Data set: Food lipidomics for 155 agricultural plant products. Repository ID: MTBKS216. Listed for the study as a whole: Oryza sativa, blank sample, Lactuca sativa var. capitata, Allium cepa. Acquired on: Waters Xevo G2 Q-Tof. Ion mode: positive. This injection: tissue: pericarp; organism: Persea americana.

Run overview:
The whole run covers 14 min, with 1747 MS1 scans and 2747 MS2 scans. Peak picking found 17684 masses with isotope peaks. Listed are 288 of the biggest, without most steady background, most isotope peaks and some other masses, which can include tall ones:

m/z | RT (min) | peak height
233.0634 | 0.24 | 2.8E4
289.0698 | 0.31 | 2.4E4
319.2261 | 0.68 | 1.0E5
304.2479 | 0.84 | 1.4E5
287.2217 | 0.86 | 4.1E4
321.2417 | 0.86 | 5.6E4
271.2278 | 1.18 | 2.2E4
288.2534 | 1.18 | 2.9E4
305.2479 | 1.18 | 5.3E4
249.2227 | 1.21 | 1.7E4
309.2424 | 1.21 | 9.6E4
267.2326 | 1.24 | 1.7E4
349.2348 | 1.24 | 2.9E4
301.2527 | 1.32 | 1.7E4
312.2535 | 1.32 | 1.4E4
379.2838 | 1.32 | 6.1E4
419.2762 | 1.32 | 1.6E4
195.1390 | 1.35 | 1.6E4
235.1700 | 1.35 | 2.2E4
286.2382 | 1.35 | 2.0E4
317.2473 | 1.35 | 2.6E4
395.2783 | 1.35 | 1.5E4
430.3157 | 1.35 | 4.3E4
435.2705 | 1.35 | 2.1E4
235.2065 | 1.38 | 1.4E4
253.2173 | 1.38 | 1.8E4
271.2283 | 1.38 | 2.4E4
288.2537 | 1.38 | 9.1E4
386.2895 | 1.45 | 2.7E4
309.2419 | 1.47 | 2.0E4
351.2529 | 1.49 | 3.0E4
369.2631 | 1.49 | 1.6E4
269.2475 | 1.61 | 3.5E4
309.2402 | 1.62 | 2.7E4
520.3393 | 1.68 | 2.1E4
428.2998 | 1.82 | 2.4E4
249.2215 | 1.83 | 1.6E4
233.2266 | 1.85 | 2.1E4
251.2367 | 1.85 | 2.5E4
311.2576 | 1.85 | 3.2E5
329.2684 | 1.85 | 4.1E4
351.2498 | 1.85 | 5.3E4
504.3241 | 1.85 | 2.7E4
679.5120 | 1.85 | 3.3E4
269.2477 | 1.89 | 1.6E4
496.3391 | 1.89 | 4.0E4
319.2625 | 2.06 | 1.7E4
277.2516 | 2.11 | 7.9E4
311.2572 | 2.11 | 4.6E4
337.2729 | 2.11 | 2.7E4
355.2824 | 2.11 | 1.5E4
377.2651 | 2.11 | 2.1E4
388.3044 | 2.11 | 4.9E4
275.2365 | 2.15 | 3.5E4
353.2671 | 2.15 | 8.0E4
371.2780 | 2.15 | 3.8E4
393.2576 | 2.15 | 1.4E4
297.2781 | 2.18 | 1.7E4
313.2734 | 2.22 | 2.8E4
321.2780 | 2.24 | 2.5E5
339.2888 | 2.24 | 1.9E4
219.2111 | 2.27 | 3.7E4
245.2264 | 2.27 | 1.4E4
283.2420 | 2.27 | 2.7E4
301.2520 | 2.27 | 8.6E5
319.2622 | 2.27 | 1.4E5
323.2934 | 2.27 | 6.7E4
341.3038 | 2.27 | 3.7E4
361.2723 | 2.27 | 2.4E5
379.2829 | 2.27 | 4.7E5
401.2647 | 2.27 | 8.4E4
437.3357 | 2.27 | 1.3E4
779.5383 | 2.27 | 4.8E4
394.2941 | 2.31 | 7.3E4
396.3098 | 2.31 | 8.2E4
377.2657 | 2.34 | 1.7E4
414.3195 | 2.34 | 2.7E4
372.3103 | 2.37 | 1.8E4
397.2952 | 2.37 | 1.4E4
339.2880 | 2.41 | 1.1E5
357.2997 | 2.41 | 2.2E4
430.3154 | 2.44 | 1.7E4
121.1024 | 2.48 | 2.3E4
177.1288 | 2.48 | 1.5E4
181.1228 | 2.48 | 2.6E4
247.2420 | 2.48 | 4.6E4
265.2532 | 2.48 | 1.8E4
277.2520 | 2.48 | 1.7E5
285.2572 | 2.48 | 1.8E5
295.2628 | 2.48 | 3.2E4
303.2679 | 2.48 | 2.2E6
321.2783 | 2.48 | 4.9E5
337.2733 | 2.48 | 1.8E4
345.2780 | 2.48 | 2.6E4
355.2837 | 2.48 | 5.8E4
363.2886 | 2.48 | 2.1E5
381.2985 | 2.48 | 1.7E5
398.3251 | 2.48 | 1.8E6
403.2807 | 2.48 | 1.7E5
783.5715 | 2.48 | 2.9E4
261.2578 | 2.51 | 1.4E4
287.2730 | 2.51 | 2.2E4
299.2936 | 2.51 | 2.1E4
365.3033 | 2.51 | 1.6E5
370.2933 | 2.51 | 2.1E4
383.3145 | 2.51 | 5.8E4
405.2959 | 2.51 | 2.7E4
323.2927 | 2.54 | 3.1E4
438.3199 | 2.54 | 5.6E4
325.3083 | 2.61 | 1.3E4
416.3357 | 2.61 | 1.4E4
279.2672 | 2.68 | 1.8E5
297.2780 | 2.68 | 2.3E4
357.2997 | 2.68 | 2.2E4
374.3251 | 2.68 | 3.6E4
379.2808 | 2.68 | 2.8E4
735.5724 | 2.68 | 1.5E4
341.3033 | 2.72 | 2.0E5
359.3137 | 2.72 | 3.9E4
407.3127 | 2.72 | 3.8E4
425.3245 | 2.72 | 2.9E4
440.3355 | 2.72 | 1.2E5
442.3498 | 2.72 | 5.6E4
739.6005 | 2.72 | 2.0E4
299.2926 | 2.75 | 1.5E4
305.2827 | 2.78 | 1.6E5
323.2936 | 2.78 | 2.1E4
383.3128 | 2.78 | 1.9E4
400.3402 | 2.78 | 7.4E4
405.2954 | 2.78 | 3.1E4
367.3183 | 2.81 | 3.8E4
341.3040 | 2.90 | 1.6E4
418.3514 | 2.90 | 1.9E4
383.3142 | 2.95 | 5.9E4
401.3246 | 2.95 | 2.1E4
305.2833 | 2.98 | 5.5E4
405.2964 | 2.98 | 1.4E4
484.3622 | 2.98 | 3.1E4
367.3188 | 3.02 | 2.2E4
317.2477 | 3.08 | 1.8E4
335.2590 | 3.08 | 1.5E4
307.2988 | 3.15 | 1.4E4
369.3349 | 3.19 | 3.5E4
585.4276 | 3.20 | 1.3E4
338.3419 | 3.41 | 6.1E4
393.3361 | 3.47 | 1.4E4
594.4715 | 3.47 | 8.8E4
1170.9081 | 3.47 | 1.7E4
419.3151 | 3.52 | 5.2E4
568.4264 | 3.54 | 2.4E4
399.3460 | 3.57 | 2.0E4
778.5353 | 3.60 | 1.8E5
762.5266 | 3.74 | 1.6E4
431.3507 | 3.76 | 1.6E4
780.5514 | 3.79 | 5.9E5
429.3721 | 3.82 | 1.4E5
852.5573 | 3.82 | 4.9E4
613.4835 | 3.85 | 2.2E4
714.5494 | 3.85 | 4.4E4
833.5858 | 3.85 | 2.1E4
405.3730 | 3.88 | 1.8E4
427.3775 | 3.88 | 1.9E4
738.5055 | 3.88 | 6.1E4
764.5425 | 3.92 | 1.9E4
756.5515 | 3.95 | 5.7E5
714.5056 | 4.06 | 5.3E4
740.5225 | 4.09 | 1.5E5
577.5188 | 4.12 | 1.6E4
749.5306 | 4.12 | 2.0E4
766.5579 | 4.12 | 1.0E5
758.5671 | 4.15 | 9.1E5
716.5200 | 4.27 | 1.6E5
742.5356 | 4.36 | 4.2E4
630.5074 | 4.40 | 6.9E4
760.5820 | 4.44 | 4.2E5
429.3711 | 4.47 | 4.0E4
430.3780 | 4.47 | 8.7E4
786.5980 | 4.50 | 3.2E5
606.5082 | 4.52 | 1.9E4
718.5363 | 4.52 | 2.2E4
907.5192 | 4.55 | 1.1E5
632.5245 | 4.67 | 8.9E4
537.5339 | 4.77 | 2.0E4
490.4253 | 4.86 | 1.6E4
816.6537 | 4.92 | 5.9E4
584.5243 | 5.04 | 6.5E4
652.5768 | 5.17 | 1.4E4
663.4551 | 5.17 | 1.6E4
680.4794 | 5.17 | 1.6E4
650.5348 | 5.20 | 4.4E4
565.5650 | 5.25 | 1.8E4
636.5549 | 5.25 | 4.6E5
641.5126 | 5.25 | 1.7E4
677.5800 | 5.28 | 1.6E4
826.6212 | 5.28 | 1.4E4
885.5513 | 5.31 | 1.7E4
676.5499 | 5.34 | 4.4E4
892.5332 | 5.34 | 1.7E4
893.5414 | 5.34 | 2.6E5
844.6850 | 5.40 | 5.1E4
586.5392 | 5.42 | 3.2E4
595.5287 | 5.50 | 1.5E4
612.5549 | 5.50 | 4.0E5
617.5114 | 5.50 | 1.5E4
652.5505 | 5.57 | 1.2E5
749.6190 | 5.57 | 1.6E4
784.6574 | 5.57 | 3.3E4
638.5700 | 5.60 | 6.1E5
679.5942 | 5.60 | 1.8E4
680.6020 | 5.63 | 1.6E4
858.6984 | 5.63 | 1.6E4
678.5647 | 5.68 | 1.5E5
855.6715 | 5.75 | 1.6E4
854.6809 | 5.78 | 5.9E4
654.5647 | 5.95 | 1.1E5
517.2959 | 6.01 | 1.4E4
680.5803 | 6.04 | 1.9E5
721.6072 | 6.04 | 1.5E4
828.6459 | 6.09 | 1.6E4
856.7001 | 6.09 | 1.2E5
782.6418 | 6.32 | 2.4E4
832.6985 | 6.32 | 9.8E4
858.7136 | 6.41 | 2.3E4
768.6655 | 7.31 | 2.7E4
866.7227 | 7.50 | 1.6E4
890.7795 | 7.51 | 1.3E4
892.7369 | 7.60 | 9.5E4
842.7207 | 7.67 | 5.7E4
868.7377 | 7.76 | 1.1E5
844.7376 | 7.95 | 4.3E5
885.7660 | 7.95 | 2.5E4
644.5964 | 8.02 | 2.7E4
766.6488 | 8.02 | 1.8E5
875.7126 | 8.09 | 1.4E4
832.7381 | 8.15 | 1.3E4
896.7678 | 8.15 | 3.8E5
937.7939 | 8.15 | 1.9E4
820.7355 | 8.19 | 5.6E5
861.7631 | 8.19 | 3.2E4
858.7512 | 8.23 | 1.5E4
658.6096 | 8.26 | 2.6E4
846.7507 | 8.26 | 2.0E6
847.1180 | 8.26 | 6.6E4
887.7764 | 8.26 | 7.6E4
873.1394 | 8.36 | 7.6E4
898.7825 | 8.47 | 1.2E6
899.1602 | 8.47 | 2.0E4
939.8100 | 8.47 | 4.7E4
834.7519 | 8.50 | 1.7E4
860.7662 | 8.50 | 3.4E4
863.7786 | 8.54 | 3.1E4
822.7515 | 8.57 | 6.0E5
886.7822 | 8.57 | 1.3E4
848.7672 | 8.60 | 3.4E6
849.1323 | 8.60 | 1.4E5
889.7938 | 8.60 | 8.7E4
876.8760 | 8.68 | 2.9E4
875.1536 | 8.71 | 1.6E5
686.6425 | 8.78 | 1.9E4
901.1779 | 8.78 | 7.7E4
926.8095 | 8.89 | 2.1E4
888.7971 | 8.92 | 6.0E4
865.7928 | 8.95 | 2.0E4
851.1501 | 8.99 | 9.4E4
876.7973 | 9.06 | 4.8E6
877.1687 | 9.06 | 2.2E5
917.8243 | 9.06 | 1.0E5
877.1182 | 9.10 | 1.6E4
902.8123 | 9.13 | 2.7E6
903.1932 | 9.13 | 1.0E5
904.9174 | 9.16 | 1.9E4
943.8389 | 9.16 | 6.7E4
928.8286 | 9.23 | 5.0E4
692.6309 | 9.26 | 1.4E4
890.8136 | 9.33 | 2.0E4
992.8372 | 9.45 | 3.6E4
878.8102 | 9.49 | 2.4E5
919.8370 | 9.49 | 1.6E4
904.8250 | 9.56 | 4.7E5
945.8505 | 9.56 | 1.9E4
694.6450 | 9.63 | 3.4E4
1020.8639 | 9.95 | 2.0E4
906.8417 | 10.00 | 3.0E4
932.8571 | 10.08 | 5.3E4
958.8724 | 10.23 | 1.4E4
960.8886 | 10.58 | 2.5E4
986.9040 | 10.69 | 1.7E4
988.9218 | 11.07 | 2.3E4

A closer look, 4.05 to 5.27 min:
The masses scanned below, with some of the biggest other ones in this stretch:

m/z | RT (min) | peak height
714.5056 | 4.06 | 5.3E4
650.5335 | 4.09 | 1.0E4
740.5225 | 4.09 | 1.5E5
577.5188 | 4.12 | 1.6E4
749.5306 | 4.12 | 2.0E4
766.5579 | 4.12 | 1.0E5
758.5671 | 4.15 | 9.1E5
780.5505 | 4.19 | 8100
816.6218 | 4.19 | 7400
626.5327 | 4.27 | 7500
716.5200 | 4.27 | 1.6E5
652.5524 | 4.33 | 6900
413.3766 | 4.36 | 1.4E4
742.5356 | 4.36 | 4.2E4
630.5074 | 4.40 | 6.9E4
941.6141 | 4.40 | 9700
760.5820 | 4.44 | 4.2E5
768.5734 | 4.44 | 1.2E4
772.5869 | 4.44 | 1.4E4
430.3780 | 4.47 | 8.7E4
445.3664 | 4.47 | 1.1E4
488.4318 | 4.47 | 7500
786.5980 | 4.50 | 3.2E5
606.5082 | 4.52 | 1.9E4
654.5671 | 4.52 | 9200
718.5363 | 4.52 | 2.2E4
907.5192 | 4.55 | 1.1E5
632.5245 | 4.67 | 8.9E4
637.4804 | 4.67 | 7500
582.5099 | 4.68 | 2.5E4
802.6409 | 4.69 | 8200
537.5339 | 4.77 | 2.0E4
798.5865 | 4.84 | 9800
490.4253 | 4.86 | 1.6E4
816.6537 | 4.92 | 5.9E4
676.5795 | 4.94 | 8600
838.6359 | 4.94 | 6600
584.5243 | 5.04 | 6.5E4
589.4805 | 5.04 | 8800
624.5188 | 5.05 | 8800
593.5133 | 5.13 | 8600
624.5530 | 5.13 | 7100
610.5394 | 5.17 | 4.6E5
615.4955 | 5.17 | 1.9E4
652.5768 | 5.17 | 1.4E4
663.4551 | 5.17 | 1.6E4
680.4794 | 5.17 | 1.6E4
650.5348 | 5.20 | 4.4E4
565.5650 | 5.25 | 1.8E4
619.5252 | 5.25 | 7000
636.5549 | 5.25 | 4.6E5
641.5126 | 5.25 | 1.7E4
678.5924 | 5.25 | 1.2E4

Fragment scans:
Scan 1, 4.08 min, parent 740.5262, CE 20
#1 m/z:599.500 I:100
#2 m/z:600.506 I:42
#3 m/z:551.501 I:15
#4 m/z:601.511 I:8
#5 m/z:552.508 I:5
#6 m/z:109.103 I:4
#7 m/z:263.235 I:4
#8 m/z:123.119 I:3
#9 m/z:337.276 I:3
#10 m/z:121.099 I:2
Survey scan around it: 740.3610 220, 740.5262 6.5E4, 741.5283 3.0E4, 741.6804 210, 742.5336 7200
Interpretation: Composition C41H75NO8P+; not identified further. Estimated probability 1.00.
Fragment ions:
- m/z 599.500 C39H67O4+ loss of C2H8NO4P
- m/z 551.501 C35H67O4+ loss of C6H8NO4P

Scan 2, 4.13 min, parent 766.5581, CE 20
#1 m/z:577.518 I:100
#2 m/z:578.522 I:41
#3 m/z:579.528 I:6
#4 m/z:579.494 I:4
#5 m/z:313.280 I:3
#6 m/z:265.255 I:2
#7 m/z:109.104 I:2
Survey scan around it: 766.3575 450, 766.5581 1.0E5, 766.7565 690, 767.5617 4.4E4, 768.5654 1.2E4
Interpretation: [M+NH4]+ of PG 34:1, C40H77O10P (rule-based lipid annotation). Sum composition; the individual chains are not resolved.
Fragment ions:
- m/z 577.518 C37H69O4+

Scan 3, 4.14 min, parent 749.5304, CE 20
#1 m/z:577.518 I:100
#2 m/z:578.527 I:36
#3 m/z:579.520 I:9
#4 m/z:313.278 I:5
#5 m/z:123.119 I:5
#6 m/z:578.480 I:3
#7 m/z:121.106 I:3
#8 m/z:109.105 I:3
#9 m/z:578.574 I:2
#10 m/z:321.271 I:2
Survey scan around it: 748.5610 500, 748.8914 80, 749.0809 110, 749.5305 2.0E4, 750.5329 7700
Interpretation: Elutes with scan 2, and together they fit one molecule, C40H77O10P, as [M+NH4]+ there and [M+H]+ here. That would make the ion C40H78O10P+.
Fragment ions:
- m/z 577.518 C37H69O4+ loss of C3H9O6P

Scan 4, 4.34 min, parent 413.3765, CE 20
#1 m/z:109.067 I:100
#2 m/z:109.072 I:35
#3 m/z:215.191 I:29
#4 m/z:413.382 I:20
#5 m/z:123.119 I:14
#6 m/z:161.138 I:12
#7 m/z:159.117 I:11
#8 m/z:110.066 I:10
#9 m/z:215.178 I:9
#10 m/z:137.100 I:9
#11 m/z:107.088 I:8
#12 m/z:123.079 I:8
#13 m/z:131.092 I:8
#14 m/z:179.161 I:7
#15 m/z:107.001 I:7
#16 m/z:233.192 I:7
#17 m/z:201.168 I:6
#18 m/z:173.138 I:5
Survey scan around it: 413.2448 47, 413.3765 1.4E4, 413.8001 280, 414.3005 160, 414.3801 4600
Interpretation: Ion formula probably C29H49O+. Much of the strong signal is not assigned to this ion.

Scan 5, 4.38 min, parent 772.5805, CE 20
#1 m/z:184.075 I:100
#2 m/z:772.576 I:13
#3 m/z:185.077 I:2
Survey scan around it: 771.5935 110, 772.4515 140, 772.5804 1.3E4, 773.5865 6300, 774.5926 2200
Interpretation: Ion formula probably C43H83NO8P+.
Fragment ions:
- m/z 772.576 C43H83NO8P+ precursor
- m/z 184.075 C12H10NO+

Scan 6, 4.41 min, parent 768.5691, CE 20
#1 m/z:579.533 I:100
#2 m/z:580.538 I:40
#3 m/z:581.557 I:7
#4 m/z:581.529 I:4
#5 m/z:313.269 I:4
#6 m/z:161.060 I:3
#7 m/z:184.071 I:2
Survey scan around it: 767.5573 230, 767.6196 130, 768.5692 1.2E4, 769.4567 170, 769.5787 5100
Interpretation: phosphatidylglycerol (or its isomer BMP); PG 34:0; C40H79O10P; [M+NH4]+.
Fragment ions:
- m/z 579.533 C37H71O4+

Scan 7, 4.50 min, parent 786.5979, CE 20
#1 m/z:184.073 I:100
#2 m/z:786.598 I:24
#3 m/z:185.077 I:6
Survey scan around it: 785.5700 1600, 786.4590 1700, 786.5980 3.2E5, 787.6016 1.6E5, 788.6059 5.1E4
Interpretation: Composition C44H85NO8P+; not identified further. Estimated probability 0.95.
Fragment ions:
- m/z 786.598 C44H85NO8P+ precursor
- m/z 184.073 C5H15NO4P+

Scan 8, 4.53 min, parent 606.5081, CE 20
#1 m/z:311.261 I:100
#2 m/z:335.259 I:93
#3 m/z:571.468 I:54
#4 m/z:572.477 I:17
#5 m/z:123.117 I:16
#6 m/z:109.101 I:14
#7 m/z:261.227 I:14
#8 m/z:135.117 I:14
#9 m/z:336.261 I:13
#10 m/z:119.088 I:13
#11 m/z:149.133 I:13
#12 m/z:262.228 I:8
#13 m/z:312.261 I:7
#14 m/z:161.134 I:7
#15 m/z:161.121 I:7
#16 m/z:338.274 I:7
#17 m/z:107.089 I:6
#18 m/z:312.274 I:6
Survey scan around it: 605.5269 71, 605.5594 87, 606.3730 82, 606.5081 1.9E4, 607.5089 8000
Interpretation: Composition C37H68NO5+; not identified further. Estimated probability 1.00.
Fragment ions:
- m/z 572.477 C37H64O4+•
- m/z 335.259 C21H35O3+
- m/z 311.261 C22H33N+•
- m/z 149.133 C11H17+
- m/z 135.117 C10H15+
- m/z 123.117 C9H15+
- m/z 109.101 C8H13+

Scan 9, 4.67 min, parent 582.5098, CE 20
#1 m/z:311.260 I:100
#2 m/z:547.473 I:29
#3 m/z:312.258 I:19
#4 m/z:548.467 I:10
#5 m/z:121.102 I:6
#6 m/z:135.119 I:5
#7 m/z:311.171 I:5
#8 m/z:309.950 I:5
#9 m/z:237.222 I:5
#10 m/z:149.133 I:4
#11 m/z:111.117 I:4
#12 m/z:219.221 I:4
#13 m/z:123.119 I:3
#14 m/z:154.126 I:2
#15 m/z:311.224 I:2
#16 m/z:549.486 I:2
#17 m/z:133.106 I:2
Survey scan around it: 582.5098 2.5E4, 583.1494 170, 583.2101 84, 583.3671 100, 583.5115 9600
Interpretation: Composition C35H68NO5+; not identified further. Estimated probability 0.98.
Fragment ions:
- m/z 548.467 C34H62NO4+
- m/z 547.473 C35H63O4+ loss of H2O + NH3
- m/z 311.260 C22H33N+•
- m/z 237.222 C16H29O+
- m/z 149.133 C11H17+
- m/z 121.102 C9H13+

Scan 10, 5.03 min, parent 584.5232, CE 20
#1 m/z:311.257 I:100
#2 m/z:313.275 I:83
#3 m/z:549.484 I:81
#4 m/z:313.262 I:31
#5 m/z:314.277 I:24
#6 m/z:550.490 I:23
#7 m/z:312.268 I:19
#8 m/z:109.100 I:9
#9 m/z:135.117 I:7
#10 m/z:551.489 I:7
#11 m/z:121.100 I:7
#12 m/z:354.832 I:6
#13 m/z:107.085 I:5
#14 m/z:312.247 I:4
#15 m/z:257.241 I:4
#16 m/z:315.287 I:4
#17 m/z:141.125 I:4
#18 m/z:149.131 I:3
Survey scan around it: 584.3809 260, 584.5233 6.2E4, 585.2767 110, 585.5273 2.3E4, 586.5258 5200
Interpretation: Composition C35H70NO5+; not identified further. Estimated probability 0.99.
Fragment ions:
- m/z 313.275 C19H37O3+
- m/z 312.268 C22H34N+
- m/z 311.257 C19H35O3+
- m/z 135.117 C10H15+
- m/z 109.100 C8H13+
- m/z 107.085 C8H11+

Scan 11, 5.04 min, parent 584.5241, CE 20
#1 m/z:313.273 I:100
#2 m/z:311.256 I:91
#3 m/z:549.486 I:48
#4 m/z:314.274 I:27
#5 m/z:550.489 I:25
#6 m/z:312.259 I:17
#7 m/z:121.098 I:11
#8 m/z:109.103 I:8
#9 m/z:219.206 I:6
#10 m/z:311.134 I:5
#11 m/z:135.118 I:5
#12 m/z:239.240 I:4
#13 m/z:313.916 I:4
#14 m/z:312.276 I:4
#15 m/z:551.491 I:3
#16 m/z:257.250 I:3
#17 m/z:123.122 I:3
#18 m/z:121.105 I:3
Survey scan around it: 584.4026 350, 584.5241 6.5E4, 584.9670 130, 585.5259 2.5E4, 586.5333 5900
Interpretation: Fragments are those of a diacylglycerol. Mass fits DG 16:0_16:1, C35H66O5, as [M+NH4]+.
Fragment ions:
- m/z 549.486 C35H65O4+ loss of H2O + NH3
- m/z 313.273 C19H37O3+
- m/z 135.118 C10H15+

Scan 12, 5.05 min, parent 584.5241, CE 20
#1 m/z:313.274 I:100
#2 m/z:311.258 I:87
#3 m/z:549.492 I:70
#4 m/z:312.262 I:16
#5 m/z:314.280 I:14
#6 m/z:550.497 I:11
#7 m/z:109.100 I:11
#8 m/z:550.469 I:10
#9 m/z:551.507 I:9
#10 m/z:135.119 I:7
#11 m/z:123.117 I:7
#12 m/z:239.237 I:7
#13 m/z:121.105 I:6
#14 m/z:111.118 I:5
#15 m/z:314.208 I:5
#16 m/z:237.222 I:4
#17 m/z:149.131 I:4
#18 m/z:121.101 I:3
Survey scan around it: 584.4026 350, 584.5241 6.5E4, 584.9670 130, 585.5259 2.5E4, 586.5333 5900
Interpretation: diacylglycerol; DG 16:0_16:1; C35H66O5; [M+NH4]+.
Fragment ions:
- m/z 313.274 C19H37O3+
- m/z 311.258 C19H35O3+
- m/z 239.237 C16H31O+
- m/z 237.222 C16H29O+
- m/z 123.117 C9H15+
- m/z 109.100 C8H13+

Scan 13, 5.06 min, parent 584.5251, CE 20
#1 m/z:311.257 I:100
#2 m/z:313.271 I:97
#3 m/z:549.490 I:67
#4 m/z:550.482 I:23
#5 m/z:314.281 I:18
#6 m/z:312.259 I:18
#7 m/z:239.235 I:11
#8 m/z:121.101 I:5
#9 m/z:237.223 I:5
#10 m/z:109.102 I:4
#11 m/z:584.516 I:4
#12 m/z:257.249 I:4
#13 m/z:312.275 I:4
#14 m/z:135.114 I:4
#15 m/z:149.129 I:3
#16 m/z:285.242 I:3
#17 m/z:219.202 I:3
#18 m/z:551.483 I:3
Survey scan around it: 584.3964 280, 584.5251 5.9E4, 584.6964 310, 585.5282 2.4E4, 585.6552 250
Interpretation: Composition C35H70NO5+; not identified further. Estimated probability 0.99. Class: Glycerolipids.
Fragment ions:
- m/z 550.482 C34H64NO4+
- m/z 549.490 C35H65O4+ loss of H2O + NH3
- m/z 311.257 C19H35O3+
- m/z 237.223 C16H29O+
- m/z 121.101 C9H13+
- m/z 109.102 C8H13+

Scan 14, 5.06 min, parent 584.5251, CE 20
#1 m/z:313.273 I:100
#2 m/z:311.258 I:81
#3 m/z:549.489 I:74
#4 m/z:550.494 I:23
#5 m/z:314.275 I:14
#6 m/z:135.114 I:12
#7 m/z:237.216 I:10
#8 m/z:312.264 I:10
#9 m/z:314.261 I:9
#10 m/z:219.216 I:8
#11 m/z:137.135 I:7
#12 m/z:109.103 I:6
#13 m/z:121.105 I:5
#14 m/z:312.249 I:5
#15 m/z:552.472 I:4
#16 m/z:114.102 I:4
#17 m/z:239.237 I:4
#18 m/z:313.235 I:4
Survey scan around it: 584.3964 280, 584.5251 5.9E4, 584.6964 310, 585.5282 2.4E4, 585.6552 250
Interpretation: Level 3: DG 16:0_16:1 | C35H66O5 | [M+NH4]+.
Fragment ions:
- m/z 549.489 C35H65O4+ loss of H2O + NH3
- m/z 313.273 C19H37O3+
- m/z 311.258 C19H35O3+

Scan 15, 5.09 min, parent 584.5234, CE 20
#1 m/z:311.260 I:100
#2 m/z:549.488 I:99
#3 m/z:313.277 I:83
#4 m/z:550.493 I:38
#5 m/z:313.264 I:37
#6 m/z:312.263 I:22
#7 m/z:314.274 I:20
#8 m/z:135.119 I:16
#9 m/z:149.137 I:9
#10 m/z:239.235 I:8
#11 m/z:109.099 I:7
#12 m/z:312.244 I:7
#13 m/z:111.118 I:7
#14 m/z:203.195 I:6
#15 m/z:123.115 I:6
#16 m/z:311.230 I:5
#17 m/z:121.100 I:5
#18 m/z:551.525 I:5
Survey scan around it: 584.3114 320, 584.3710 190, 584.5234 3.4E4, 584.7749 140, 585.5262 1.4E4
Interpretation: Composition C35H70NO5+; not identified further. Estimated probability 0.99. Class: Glycerolipids.
Fragment ions:
- m/z 549.488 C35H65O4+ loss of H2O + NH3
- m/z 313.277 C22H35N+•
- m/z 121.100 C9H13+
- m/z 111.118 C8H15+

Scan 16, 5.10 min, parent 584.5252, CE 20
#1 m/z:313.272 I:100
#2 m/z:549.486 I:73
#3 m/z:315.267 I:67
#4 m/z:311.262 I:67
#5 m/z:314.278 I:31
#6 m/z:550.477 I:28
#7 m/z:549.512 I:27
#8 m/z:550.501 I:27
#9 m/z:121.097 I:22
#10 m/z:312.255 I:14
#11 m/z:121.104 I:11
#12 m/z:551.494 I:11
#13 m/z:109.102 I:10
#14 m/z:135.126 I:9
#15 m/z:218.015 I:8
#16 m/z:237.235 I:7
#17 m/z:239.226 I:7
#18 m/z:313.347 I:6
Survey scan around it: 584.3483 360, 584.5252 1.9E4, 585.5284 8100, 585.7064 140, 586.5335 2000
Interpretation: Composition C35H70NO5+; not identified further. Estimated probability 0.97.
Fragment ions:
- m/z 549.486 C35H65O4+ loss of H2O + NH3
- m/z 315.267 C22H35O+
- m/z 313.347 C21H45O+
- m/z 313.272 C19H37O3+
- m/z 312.255 C18H34NO3+
- m/z 311.262 C22H33N+•
- m/z 109.102 C8H13+

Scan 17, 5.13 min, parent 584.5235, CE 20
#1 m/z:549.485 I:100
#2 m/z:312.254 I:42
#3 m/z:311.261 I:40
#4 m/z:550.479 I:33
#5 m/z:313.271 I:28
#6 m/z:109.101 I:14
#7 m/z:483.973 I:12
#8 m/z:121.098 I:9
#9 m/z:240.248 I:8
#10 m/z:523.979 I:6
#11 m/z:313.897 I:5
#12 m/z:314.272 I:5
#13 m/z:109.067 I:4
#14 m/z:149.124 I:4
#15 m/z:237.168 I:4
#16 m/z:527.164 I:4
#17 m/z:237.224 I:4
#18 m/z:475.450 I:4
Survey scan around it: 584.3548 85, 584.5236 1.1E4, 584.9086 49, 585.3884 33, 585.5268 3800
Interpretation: Composition C35H70NO5+; not identified further. Estimated probability 1.00.
Fragment ions:
- m/z 549.485 C35H65O4+ loss of H2O + NH3
- m/z 312.254 C18H34NO3+
- m/z 311.261 C22H33N+•
- m/z 109.101 C8H13+

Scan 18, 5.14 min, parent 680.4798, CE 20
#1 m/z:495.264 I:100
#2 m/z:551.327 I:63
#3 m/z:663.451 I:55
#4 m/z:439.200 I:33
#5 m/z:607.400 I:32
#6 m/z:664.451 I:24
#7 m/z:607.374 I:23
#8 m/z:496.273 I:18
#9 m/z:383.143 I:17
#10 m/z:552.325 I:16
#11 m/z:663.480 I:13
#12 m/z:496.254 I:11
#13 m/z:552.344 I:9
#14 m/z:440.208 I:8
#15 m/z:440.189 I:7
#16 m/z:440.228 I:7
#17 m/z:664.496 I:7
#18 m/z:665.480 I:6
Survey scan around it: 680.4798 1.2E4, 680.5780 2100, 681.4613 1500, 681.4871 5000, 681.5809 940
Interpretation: Composition C42H67NO4P+; not identified further. Estimated probability 0.94.
Fragment ions:
- m/z 664.451 C41H63NO4P+ loss of CH4
- m/z 663.480 C42H66NO3P+•
- m/z 663.451 C42H64O4P+ loss of NH3
- m/z 552.325 C33H47NO4P+ loss of C9H20
- m/z 551.327 C34H48O4P+ loss of C8H19N
- m/z 496.273 C30H41O4P+•
- m/z 495.264 C30H40O4P+ loss of C12H27N
- m/z 383.143 C22H24O4P+

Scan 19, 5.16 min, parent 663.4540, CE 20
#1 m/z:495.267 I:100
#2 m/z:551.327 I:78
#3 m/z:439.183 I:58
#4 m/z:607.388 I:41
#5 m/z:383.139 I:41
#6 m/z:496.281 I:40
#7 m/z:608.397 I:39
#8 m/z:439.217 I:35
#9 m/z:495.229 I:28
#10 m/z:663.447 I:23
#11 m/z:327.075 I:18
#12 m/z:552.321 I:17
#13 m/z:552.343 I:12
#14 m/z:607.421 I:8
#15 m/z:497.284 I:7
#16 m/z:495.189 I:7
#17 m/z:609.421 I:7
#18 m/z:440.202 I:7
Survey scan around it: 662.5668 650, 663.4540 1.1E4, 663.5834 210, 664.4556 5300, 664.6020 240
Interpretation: Comes out with scan 18, which has this ion among its fragments, so it may be a piece broken off in the ion source. Without that clue: Composition C42H64O4P+; not identified further. Estimated probability 0.96.
Candidates for C42H63O4P [M+H]+, with the chance of each:
- Tris(2,4-di-tert-butylphenyl)phosphate, CC(C)(C)c1ccc(OP(=O)(Oc2ccc(C(C)(C)C)cc2C(C)(C)C)Oc2ccc(C(C)(C)C)cc2C(C)(C)C)c(C(C)(C)C)c1 0.36
- tris(2,6-ditert-butylphenyl) phosphate, CC(C)(C)c1cccc(C(C)(C)C)c1OP(=O)(Oc1c(C(C)(C)C)cccc1C(C)(C)C)Oc1c(C(C)(C)C)cccc1C(C)(C)C 0.03
- other 0.61
Fragment ions:
- m/z 663.447 C42H64O4P+ precursor
- m/z 608.397 C38H57O4P+•
- m/z 607.388 C38H56O4P+ loss of C4H8
- m/z 551.327 C34H48O4P+ loss of C8H16
- m/z 495.267 C30H40O4P+ loss of C12H24
- m/z 383.139 C22H24O4P+

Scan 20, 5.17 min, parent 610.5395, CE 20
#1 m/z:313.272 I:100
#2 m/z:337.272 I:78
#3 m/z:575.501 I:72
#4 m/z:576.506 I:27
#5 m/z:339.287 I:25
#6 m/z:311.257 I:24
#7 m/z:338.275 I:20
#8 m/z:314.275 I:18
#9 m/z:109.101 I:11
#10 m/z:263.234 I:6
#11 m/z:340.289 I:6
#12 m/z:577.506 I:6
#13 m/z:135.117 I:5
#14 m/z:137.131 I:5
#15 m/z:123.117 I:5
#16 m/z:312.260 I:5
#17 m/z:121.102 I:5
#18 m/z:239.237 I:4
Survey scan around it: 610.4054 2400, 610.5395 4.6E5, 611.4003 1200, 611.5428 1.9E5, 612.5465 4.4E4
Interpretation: diacylglycerol; DG 16:0_18:2; C37H68O5; [M+NH4]+.
Fragment ions:
- m/z 575.501 C37H67O4+ loss of H2O + NH3
- m/z 337.272 C21H37O3+
- m/z 313.272 C19H37O3+
- m/z 311.257 C19H35O3+
- m/z 239.237 C16H31O+
- m/z 135.117 C10H15+
- m/z 123.117 C9H15+
- m/z 109.101 C8H13+

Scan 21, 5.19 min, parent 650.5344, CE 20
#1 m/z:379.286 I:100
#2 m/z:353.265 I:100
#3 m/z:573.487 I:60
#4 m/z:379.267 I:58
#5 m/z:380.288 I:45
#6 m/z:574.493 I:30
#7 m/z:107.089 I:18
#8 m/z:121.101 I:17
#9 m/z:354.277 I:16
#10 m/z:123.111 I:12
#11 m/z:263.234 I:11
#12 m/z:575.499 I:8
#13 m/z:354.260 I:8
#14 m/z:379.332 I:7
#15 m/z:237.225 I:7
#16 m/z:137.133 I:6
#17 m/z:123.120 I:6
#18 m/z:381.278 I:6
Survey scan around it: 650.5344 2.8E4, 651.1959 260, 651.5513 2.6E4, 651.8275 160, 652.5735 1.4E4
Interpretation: Composition C39H72NO6+; not identified further. A better scan would help confirm this.

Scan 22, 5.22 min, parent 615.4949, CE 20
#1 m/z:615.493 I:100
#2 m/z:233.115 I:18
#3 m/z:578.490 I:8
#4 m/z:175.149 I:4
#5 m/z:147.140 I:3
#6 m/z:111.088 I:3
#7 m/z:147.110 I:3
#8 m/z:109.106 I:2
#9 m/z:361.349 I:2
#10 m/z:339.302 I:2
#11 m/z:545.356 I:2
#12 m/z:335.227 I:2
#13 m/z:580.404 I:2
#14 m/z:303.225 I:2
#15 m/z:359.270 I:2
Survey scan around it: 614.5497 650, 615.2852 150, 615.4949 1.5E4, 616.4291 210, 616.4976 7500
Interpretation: Elutes with scan 20, and the two masses fit one molecule, C37H68O5, as [M+NH4]+ there and [M+Na]+ here. That would make the ion C37H68NaO5+.
Fragment ions:
- m/z 615.493 C37H68NaO5+ precursor
- m/z 361.349 C25H45O+
- m/z 233.115 C12H18NaO3+
- m/z 175.149 C13H19+

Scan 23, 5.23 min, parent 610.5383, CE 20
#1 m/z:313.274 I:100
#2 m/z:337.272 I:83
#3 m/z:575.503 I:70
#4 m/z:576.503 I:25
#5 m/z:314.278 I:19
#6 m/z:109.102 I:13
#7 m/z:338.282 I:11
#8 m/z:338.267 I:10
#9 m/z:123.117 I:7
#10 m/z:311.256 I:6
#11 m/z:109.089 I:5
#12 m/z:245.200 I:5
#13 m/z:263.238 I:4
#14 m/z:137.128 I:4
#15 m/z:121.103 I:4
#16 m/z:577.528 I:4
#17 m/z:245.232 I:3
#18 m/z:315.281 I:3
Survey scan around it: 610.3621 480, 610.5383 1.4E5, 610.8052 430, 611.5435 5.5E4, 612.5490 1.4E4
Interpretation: DG 16:0_18:2, C37H68O5, [M+NH4]+; diacylglycerol by its class-specific fragments.
Fragment ions:
- m/z 575.503 C37H67O4+ loss of H2O + NH3
- m/z 337.272 C21H37O3+
- m/z 313.274 C19H37O3+
- m/z 263.238 C18H31O+
- m/z 123.117 C9H15+
- m/z 109.102 C8H13+

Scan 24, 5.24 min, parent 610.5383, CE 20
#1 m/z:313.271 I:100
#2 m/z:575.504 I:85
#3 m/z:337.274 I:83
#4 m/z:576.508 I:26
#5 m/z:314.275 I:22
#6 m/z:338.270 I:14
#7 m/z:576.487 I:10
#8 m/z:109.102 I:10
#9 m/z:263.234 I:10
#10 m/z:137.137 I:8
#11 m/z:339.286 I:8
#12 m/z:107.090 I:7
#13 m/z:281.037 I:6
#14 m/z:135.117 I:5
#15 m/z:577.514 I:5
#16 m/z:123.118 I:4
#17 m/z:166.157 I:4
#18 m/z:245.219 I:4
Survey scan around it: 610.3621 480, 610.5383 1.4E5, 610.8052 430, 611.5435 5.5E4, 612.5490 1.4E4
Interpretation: The fragments point to diacylglycerol: DG 16:0_18:2, C37H68O5, [M+NH4]+. Double-bond positions are not determined.
Fragment ions:
- m/z 575.504 C37H67O4+ loss of H2O + NH3
- m/z 338.270 C20H36NO3+
- m/z 337.274 C21H37O3+
- m/z 135.117 C10H15+
- m/z 123.118 C9H15+
- m/z 109.102 C8H13+

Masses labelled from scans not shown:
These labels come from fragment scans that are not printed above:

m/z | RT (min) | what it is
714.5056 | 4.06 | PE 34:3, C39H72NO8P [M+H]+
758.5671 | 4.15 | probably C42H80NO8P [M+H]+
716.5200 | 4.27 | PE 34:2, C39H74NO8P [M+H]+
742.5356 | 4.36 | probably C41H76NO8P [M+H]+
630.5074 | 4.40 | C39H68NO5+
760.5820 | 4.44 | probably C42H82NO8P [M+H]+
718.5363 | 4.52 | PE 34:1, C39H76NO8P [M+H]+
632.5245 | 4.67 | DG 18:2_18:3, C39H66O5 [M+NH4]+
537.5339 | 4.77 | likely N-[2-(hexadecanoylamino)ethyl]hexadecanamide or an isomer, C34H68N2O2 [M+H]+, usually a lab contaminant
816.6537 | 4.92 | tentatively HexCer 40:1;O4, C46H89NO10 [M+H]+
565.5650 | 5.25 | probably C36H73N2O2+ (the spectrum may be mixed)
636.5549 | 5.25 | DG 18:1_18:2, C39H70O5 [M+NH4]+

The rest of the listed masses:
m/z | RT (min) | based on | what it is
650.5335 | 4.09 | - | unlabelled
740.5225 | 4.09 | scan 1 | C41H75NO8P+
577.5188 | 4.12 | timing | probably an in-source fragment of the molecule that gives 766.5579 (PG 34:1 or its isomer BMP)
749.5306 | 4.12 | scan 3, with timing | probably [M+H]+ of the molecule that gives 766.5579 (PG 34:1 or its isomer BMP)
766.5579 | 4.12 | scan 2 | PG 34:1 or its isomer BMP, C40H77O10P [M+NH4]+
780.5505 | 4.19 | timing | probably [M+Na]+ of the molecule that gives 758.5671 (C42H80NO8P)
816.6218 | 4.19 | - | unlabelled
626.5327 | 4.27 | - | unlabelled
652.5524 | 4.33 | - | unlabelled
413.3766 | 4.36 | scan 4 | tentatively C29H49O+ (the spectrum may be mixed)
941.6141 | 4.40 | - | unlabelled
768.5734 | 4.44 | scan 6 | PG 34:0 or its isomer BMP, C40H79O10P [M+NH4]+
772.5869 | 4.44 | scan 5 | tentatively C43H83NO8P+
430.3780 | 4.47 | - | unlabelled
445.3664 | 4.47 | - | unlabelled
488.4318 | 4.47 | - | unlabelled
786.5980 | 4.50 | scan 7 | C44H85NO8P+
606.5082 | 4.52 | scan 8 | C37H68NO5+
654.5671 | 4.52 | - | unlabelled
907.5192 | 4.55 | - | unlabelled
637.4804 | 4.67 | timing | probably [M+Na]+ of the molecule that gives 632.5245 (DG 18:2_18:3)
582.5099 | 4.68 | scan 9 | C35H68NO5+
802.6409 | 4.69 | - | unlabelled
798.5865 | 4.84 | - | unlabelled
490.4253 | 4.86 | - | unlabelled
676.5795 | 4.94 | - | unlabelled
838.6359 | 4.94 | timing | probably [M+Na]+ of the molecule that gives 816.6537 (tentatively HexCer 40:1;O4)
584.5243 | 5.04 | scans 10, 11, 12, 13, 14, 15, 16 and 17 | DG 16:0_16:1, C35H66O5 [M+NH4]+
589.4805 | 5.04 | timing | probably [M+Na]+ of the molecule that gives 584.5243 (DG 16:0_16:1)
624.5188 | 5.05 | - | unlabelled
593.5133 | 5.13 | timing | probably [M+H]+ of the molecule that gives 610.5394 (DG 16:0_18:2)
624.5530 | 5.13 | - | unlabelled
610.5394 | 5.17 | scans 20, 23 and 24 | DG 16:0_18:2, C37H68O5 [M+NH4]+
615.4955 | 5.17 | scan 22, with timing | probably [M+Na]+ of the molecule that gives 610.5394 (DG 16:0_18:2)
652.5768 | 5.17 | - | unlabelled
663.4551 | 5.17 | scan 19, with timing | C42H64O4P+, probably an in-source fragment of the molecule that gives 680.4794 (C42H67NO4P+)
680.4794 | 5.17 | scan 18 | C42H67NO4P+
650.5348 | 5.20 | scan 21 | probably C39H72NO6+
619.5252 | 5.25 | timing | probably [M+H]+ of the molecule that gives 636.5549 (DG 18:1_18:2)
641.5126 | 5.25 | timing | probably [M+Na]+ of the molecule that gives 636.5549 (DG 18:1_18:2)
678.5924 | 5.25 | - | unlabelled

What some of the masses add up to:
- At 4.12 min, 3 masses probably come from one molecule, PG 34:1 or its isomer BMP (C40H77O10P): 766.5579 [M+NH4]+, 749.5306 [M+H]+ and 577.5188 fragment.
- At 4.15 min, 2 masses probably come from one molecule, C42H80NO8P: 758.5671 [M+H]+ and 780.5505 [M+Na]+.
- At 4.67 min, 2 masses probably come from one molecule, DG 18:2_18:3 (C39H66O5): 632.5245 [M+NH4]+ and 637.4804 [M+Na]+.
- At 4.92 min, 2 masses probably come from one molecule, tentatively HexCer 40:1;O4 (C46H89NO10): 816.6537 [M+H]+ and 838.6359 [M+Na]+.
- At 5.04 min, 2 masses probably come from one molecule, DG 16:0_16:1 (C35H66O5): 584.5243 [M+NH4]+ and 589.4805 [M+Na]+.
- At 5.17 min, 3 masses probably come from one molecule, DG 16:0_18:2 (C37H68O5): 610.5394 [M+NH4]+, 593.5133 [M+H]+ and 615.4955 [M+Na]+.
- At 5.25 min, 3 masses probably come from one molecule, DG 18:1_18:2 (C39H70O5): 636.5549 [M+NH4]+, 619.5252 [M+H]+ and 641.5126 [M+Na]+.